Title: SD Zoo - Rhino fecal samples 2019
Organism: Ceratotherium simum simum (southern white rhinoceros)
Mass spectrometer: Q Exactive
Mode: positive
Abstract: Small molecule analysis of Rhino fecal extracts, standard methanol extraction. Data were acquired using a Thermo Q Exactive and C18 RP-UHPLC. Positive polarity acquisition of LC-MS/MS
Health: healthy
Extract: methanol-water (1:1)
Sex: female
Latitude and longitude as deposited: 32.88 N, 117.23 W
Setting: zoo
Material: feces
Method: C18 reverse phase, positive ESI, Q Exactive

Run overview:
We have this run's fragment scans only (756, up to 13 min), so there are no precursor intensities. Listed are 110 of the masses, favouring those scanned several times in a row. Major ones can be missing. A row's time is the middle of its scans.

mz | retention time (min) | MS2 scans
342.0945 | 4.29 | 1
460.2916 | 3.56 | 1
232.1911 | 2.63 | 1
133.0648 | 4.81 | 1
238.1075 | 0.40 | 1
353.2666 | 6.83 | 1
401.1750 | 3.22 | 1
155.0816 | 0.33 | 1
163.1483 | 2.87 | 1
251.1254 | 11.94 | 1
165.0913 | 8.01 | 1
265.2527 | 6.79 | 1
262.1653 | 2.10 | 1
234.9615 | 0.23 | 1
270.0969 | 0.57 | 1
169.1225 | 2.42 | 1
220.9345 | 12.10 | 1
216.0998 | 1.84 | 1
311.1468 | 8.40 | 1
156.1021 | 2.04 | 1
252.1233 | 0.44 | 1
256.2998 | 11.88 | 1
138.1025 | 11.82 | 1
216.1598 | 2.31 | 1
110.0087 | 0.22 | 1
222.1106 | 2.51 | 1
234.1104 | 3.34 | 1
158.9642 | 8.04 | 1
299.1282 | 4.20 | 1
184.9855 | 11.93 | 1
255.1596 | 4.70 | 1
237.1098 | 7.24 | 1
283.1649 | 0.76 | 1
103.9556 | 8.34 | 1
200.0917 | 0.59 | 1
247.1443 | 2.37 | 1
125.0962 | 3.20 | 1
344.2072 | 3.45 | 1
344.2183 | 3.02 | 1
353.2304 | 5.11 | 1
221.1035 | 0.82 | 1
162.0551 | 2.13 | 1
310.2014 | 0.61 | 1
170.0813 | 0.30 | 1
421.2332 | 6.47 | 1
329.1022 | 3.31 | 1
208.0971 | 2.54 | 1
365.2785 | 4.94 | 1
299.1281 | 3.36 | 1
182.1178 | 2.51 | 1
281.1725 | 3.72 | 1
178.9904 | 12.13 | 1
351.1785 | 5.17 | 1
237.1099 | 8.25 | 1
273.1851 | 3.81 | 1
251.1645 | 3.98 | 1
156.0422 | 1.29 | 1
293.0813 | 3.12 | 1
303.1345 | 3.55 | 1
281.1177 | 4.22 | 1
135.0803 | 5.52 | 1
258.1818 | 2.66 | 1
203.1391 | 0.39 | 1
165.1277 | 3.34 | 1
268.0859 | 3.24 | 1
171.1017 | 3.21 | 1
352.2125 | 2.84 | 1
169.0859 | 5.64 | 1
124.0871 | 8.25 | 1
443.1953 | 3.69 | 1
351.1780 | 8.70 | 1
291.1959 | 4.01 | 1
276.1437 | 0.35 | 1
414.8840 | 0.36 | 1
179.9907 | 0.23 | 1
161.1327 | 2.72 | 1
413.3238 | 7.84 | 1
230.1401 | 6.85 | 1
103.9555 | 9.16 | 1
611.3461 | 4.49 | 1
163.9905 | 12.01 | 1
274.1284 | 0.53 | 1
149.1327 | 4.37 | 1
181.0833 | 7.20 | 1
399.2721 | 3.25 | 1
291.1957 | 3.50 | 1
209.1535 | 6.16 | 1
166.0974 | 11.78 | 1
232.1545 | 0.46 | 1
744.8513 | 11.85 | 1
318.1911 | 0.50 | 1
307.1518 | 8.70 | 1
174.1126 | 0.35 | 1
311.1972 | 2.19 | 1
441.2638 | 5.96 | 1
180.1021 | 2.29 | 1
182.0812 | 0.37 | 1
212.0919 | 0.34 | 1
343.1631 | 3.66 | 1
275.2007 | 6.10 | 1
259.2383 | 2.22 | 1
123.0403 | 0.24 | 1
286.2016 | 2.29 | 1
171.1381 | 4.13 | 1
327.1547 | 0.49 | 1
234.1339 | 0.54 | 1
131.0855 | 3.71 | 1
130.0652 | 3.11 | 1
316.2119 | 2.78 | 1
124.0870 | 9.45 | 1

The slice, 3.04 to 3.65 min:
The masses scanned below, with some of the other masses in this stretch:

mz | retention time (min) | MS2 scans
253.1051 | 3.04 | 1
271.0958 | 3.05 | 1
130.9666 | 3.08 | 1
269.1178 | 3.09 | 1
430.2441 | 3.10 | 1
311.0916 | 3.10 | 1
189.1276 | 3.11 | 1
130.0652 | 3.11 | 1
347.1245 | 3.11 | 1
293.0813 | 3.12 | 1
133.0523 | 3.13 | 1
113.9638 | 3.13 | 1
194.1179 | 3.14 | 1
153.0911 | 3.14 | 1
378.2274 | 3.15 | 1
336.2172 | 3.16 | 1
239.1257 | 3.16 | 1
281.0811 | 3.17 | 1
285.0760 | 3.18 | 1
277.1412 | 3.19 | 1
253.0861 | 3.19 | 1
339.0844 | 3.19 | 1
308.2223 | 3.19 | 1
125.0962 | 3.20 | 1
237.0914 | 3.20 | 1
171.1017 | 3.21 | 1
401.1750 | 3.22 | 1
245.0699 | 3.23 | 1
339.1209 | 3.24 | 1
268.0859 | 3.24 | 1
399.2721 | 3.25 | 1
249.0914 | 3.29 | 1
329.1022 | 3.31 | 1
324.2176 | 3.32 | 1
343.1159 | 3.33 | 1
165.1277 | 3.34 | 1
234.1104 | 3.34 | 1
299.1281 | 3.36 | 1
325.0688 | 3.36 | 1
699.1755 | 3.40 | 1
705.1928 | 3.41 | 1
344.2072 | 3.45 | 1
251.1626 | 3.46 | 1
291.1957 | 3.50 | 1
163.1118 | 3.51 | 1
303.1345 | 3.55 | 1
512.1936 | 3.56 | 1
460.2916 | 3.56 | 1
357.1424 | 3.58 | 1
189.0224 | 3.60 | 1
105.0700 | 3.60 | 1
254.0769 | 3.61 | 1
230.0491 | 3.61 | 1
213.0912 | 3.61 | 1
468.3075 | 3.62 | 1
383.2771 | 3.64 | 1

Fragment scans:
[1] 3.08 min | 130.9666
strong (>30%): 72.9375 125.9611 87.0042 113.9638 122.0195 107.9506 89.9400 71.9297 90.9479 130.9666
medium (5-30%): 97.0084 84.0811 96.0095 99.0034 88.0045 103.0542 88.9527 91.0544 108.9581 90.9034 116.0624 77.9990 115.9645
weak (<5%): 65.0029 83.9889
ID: Probably not a sample metabolite as such: iron adduct ion, FeC2H5NO2+.

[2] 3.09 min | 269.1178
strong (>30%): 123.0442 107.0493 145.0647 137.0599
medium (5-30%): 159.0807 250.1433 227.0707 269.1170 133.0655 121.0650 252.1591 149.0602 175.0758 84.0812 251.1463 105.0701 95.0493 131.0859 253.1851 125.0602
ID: The ion is C17H17O3+.
Annotated peaks: 95.0493 C6H7O+ (loss of C11H10O2) | 105.0701 C8H9+ (loss of C9H8O3) | 107.0493 C7H7O+ (loss of C10H10O2) | 121.0650 C8H9O+ (loss of C9H8O2) | 123.0442 C7H7O2+ (loss of C10H10O) | 125.0602 C7H9O2+ (loss of C10H8O) | 131.0859 C10H11+ (loss of C7H6O3) | 133.0655 C9H9O+ (loss of C8H8O2) | 137.0599 C8H9O2+ (loss of C9H8O) | 145.0647 C10H9O+ (loss of C7H8O2) | 149.0602 C9H9O2+ (loss of C8H8O) | 159.0807 C11H11O+ (loss of C6H6O2) | 175.0758 C11H11O2+ (loss of C6H6O) | 227.0707 C14H11O3+ (loss of C3H6) | 269.1170 C17H17O3+ precursor

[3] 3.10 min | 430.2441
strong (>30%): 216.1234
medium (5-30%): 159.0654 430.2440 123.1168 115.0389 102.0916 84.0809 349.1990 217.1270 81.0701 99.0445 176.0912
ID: [M+H]+ of C21H35NO8, probably COC(=O)CCC(=O)OCCN1C(C)(C)CC(OC(=O)CCC(=O)OC)CC1(C)C.
Candidates for C21H35NO8 [M+H]+, with the chance of each: COC(=O)CCC(=O)OCCN1C(C)(C)CC(OC(=O)CCC(=O)OC)CC1(C)C: 0.77 | none of these: 0.23
Annotated peaks: 81.0701 C6H9+ | 84.0809 C5H10N+ tetrahydropyridinium (piperidine type) | 99.0445 C5H7O2+ | 102.0916 C5H12NO+ | 115.0389 C5H7O3+ from *C(=O)CCC(=O)OC | 123.1168 C9H15+ | 159.0654 C7H11O4+ from *CCOC(=O)CCC(=O)OC | 176.0912 C7H14NO4+ | 216.1234 C10H18NO4+ | 430.2440 C21H36NO8+ precursor

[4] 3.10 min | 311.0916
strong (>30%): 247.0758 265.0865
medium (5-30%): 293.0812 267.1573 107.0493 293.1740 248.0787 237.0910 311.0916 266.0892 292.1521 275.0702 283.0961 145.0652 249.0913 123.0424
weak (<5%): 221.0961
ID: The ion is C18H15O5+.
Annotated peaks: 107.0493 C7H7O+ | 145.0652 C10H9O+ (loss of C8H6O4) | 221.0961 C16H13O+ (loss of C2H2O4) | 237.0910 C16H13O2+ (loss of C2H2O3) | 247.0758 C17H11O2+ (loss of CH2O2 + H2O) | 249.0913 C17H13O2+ (loss of CH2O3) | 265.0865 C17H13O3+ (loss of CH2O2) | 275.0702 C18H11O3+ (loss of 2 H2O) | 283.0961 C17H15O4+ (loss of CO) | 293.0812 C18H13O4+ (loss of H2O) | 311.0916 C18H15O5+ precursor

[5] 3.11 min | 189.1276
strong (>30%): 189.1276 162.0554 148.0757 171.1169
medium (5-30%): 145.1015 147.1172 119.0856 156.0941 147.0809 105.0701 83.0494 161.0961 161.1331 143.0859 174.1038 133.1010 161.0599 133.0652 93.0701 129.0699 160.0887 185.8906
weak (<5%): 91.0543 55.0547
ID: The ion is C13H17O+.
Annotated peaks: 55.0547 C4H7+ (loss of C9H10O) | 83.0494 C5H7O+ (loss of C8H10) | 91.0543 C7H7+ (loss of C6H10O) | 93.0701 C7H9+ (loss of C6H8O) | 105.0701 C8H9+ (loss of C5H8O) | 119.0856 C9H11+ (loss of C4H6O) | 129.0699 C10H9+ (loss of C3H8O) | 133.0652 C9H9O+ (loss of C4H8) | 133.1010 C10H13+ (loss of C3H4O) | 143.0859 C11H11+ (loss of C2H6O) | 145.1015 C11H13+ (loss of C2H4O) | 147.0809 C10H11O+ (loss of C3H6) | 147.1172 C11H15+ (loss of C2H2O) | 156.0941 C12H12+• | 161.0961 C11H13O+ (loss of C2H4) | 161.1331 C12H17+ (loss of CO) | 171.1169 C13H15+ (loss of H2O) | 189.1276 C13H17O+ precursor

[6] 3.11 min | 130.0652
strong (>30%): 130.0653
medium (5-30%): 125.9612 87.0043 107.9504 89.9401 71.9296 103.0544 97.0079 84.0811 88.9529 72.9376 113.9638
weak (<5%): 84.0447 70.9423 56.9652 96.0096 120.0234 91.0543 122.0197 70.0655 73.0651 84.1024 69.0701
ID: Best ion formula, uncertain: C9H8N+.

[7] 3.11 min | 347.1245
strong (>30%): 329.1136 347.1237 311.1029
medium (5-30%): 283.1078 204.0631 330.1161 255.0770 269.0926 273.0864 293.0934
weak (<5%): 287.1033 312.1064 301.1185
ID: Likely formula C17H18N2O6 ([M+H]+, ion C17H19N2O6+).
Candidates for C17H18N2O6 [M+H]+, with the chance of each: O=Cc1cc(CCC(=O)O)c(Cc2[nH]c(C=O)cc2CCC(=O)O)[nH]1: 0.21 | none of these: 0.79
Annotated peaks: 255.0770 C14H11N2O3+ (loss of C3H8O3) | 269.0926 C15H13N2O3+ (loss of C2H6O3) | 273.0864 C14H13N2O4+ (loss of C3H6O2) | 283.1078 C16H15N2O3+ (loss of CH2O2 + H2O) | 287.1033 C15H15N2O4+ (loss of C2H4O2) | 293.0934 C17H13N2O3+ (loss of 3 H2O) | 301.1185 C16H17N2O4+ (loss of CH2O2) | 311.1029 C17H15N2O4+ (loss of 2 H2O) | 329.1136 C17H17N2O5+ (loss of H2O) | 347.1237 C17H19N2O6+ precursor

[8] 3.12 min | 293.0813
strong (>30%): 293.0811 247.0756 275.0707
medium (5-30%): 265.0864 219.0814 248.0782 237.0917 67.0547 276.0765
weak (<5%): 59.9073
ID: The ion is C18H13O4+.
Annotated peaks: 219.0814 C16H11O+ (loss of C2H2O3) | 237.0917 C16H13O2+ (loss of C2O2) | 247.0756 C17H11O2+ (loss of CH2O2) | 265.0864 C17H13O3+ (loss of CO) | 275.0707 C18H11O3+ (loss of H2O) | 293.0811 C18H13O4+ precursor

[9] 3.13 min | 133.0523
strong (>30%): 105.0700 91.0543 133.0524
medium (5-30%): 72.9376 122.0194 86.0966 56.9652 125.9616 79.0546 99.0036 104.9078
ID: Low-mass fragments fit 91.0543 C7H7+, 79.0546 C6H7+. No formula scored well. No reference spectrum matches.

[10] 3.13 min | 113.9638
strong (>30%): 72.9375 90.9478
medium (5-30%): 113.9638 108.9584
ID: Probably not a sample metabolite as such: iron adduct ion, FeC2H4NO+.

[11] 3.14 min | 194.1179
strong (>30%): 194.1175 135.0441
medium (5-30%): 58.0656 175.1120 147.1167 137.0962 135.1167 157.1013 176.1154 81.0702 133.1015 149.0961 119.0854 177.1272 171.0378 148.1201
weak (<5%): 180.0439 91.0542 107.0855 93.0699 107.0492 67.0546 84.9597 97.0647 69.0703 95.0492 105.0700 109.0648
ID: Likely formula C11H15NO2 ([M+H]+, ion C11H16NO2+).
Candidates for C11H15NO2 [M+H]+, with the chance of each: 1,3-Benzodioxolylbutanamine, CCC(N)Cc1ccc2c(c1)OCO2: 0.06 | CNC(C)Cc1cccc(C(=O)O)c1 (in silico): 0.04 | 4-[(3R)-3-aminobutyl]benzoic acid, CC(N)CCc1ccc(C(=O)O)cc1: 0.03 | none of these: 0.87
Annotated peaks: 58.0656 C3H8N+ (loss of C8H8O2) | 67.0546 C5H7+ (loss of C6H9NO2) | 69.0703 C5H9+ (loss of C6H7NO2) | 81.0702 C6H9+ (loss of C5H7NO2) | 91.0542 C7H7+ (loss of C4H9NO2) | 93.0699 C7H9+ (loss of C4H7NO2) | 95.0492 C6H7O+ (loss of C5H9NO) | 97.0647 C6H9O+ (loss of C5H7NO) | 105.0700 C8H9+ (loss of C3H7NO2) | 107.0492 C7H7O+ (loss of C4H9NO) | 107.0855 C8H11+ (loss of C3H5NO2) | 109.0648 C7H9O+ (loss of C4H7NO) | 119.0854 C9H11+ (loss of C2H5NO2) | 133.1015 C10H13+ (loss of CH3NO2) | 135.0441 C8H7O2+ (loss of C3H9N) | 135.1167 C10H15+ (loss of CHNO2) | 137.0962 C9H13O+ (loss of C2H3NO) | 149.0961 C10H13O+ (loss of CH3NO) | 194.1175 C11H16NO2+ precursor

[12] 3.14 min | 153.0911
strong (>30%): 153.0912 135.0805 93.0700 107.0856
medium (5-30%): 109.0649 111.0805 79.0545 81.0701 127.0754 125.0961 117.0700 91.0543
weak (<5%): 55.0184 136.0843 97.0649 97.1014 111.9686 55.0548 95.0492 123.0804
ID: The ion is C9H13O2+.
Annotated peaks: 55.0184 C3H3O+ (loss of C6H10O) | 55.0548 C4H7+ (loss of C5H6O2) | 79.0545 C6H7+ (loss of C3H6O2) | 81.0701 C6H9+ (loss of C3H4O2) | 91.0543 C7H7+ (loss of C2H6O2) | 93.0700 C7H9+ (loss of C2H4O2) | 95.0492 C6H7O+ (loss of C3H6O) | 97.0649 C6H9O+ (loss of C3H4O) | 97.1014 C7H13+ (loss of C2O2) | 107.0856 C8H11+ (loss of CH2O2) | 109.0649 C7H9O+ (loss of C2H4O) | 111.0805 C7H11O+ (loss of C2H2O) | 117.0700 C9H9+ (loss of 2 H2O) | 123.0804 C8H11O+ (loss of CH2O) | 125.0961 C8H13O+ (loss of CO) | 127.0754 C7H11O2+ (loss of C2H2) | 135.0805 C9H11O+ (loss of H2O) | 153.0912 C9H13O2+ precursor

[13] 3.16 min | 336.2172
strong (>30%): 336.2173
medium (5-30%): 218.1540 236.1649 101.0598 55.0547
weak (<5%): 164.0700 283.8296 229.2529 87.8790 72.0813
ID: The ion is C19H30NO4+.
Annotated peaks: 55.0547 C4H7+ | 72.0813 C4H10N+ | 101.0598 C5H9O2+ | 164.0700 C9H10NO2+ (loss of C10H20O2) | 218.1540 C14H20NO+ (loss of C5H10O3) | 236.1649 C14H22NO2+ (loss of C5H8O2) | 336.2173 C19H30NO4+ precursor

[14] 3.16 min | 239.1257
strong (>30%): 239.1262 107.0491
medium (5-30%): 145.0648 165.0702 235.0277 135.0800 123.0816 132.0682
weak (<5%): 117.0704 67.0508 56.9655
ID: Best ion formula, uncertain: C11H20NaO4+. A better scan would help confirm this.

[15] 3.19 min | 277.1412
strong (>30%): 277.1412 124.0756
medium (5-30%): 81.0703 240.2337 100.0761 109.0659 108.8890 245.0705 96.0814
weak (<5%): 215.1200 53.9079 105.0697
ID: Best ion formula, uncertain: C14H22NaO4+. Another ion of the same compound would help confirm this.

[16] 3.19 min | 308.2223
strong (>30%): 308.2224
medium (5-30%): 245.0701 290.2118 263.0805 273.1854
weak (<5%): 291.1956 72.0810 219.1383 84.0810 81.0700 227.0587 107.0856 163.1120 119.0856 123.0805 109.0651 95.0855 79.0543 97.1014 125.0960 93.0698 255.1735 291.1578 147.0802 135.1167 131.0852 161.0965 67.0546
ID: Best ion formula, uncertain: C18H30NO3+.
Annotated peaks: 67.0546 C5H7+ | 72.0810 C4H10N+ | 79.0543 C6H7+ | 81.0700 C6H9+ | 84.0810 C5H10N+ | 93.0698 C7H9+ | 95.0855 C7H11+ | 97.1014 C7H13+ | 107.0856 C8H11+ | 109.0651 C7H9O+ (loss of C11H21NO2) | 119.0856 C9H11+ (loss of C9H19NO3) | 123.0805 C8H11O+ (loss of C10H19NO2) | 125.0960 C8H13O+ (loss of C10H17NO2) | 131.0852 C10H11+ (loss of C8H19NO3) | 135.1167 C10H15+ (loss of C8H15NO3) | 147.0802 C10H11O+ (loss of C8H19NO2) | 161.0965 C11H13O+ (loss of C7H17NO2) | 163.1120 C11H15O+ (loss of C7H15NO2) | 219.1383 C14H19O2+ (loss of C4H11NO) | 273.1854 C18H25O2+ (loss of H2O + NH3) | 290.2118 C18H28NO2+ (loss of H2O) | 291.1956 C18H27O3+ (loss of NH3) | 308.2224 C18H30NO3+ precursor

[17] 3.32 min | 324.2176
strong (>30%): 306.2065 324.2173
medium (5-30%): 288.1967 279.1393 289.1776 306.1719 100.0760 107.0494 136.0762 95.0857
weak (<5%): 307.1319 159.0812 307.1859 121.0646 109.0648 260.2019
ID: Likely formula C18H29NO4 ([M+H]+, ion C18H30NO4+).
Annotated peaks: 95.0857 C7H11+ | 100.0760 C5H10NO+ | 107.0494 C7H7O+ | 109.0648 C7H9O+ | 121.0646 C8H9O+ | 136.0762 C8H10NO+ (loss of C10H20O3) | 159.0812 C11H11O+ | 260.2019 C17H26NO+ (loss of CH2O2 + H2O) | 288.1967 C18H26NO2+ (loss of 2 H2O) | 306.2065 C18H28NO3+ (loss of H2O) | 324.2173 C18H30NO4+ precursor

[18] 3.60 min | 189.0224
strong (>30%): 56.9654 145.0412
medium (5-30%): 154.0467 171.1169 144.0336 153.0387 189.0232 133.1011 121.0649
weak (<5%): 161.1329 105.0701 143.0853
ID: No formula scored well. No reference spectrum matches.

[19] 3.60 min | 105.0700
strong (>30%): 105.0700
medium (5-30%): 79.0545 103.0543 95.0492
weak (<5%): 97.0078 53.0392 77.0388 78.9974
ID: The ion is C8H9+.

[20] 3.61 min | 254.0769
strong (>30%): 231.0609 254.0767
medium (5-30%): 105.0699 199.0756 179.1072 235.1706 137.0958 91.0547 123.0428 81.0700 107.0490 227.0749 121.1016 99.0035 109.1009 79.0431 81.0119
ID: Low-mass fragments fit 107.0490 C7H7O+, 105.0699 C8H9+. No formula scored well. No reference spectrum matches.

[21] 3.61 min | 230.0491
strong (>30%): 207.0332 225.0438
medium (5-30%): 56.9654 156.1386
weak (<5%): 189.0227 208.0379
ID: Likely siloxane background ion.

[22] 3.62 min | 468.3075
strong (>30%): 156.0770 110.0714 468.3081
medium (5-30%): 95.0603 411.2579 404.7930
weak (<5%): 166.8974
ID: Likely formula C24H41N3O6 ([M+H]+, ion C24H42N3O6+).
Annotated peaks: 95.0603 C5H7N2+ | 110.0714 C5H8N3+ | 156.0770 C6H10N3O2+ | 468.3081 C24H42N3O6+ precursor

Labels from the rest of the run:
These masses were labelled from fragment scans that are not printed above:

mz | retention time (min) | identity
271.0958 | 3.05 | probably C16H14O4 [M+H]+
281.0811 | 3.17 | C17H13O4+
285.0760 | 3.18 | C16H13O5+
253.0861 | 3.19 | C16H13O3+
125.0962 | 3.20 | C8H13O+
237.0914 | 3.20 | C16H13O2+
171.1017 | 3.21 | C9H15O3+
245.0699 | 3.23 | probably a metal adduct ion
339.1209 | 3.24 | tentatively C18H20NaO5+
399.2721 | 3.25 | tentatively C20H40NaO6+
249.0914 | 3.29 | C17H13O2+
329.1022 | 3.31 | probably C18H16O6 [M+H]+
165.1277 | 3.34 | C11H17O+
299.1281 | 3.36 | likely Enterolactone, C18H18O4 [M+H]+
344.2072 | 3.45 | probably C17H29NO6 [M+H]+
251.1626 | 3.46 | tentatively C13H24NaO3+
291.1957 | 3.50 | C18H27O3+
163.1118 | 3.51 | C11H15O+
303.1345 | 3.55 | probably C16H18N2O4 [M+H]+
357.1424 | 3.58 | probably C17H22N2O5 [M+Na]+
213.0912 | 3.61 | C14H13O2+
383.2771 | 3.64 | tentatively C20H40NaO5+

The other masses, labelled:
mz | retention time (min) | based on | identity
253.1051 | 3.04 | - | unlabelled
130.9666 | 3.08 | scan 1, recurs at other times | probably an iron adduct ion (perhaps background, or a peak's tail)
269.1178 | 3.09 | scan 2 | C17H17O3+
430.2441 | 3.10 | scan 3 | likely COC(=O)CCC(=O)OCCN1C(C)(C)CC(OC(=O)CCC(=O)OC)CC1(C)C, C21H35NO8 [M+H]+, usually a lab contaminant
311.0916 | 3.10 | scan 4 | C18H15O5+
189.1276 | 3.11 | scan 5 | C13H17O+
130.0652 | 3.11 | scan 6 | tentatively C9H8N+
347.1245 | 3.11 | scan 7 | probably C17H18N2O6 [M+H]+
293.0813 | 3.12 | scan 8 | C18H13O4+
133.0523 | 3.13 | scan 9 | unlabelled
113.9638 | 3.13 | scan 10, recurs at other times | probably an iron adduct ion (perhaps background, or a peak's tail)
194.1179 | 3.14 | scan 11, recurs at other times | probably C11H15NO2 [M+H]+ (perhaps background, or a peak's tail)
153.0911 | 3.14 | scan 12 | C9H13O2+
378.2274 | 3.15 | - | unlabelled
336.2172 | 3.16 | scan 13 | C19H30NO4+
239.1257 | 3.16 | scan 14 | tentatively C11H20NaO4+
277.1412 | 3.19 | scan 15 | tentatively C14H22NaO4+
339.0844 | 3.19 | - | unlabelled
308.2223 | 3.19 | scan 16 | tentatively C18H30NO3+
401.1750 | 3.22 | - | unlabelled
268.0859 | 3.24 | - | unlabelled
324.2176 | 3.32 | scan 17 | probably C18H29NO4 [M+H]+
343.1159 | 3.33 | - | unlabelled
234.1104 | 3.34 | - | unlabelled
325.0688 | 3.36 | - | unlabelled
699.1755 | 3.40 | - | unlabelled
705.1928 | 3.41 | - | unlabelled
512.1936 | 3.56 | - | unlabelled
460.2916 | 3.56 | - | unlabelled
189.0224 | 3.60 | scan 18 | unlabelled
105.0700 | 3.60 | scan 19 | probably C8H9+
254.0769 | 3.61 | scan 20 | unlabelled
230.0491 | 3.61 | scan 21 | probably a siloxane background ion
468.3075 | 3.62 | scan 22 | probably C24H41N3O6 [M+H]+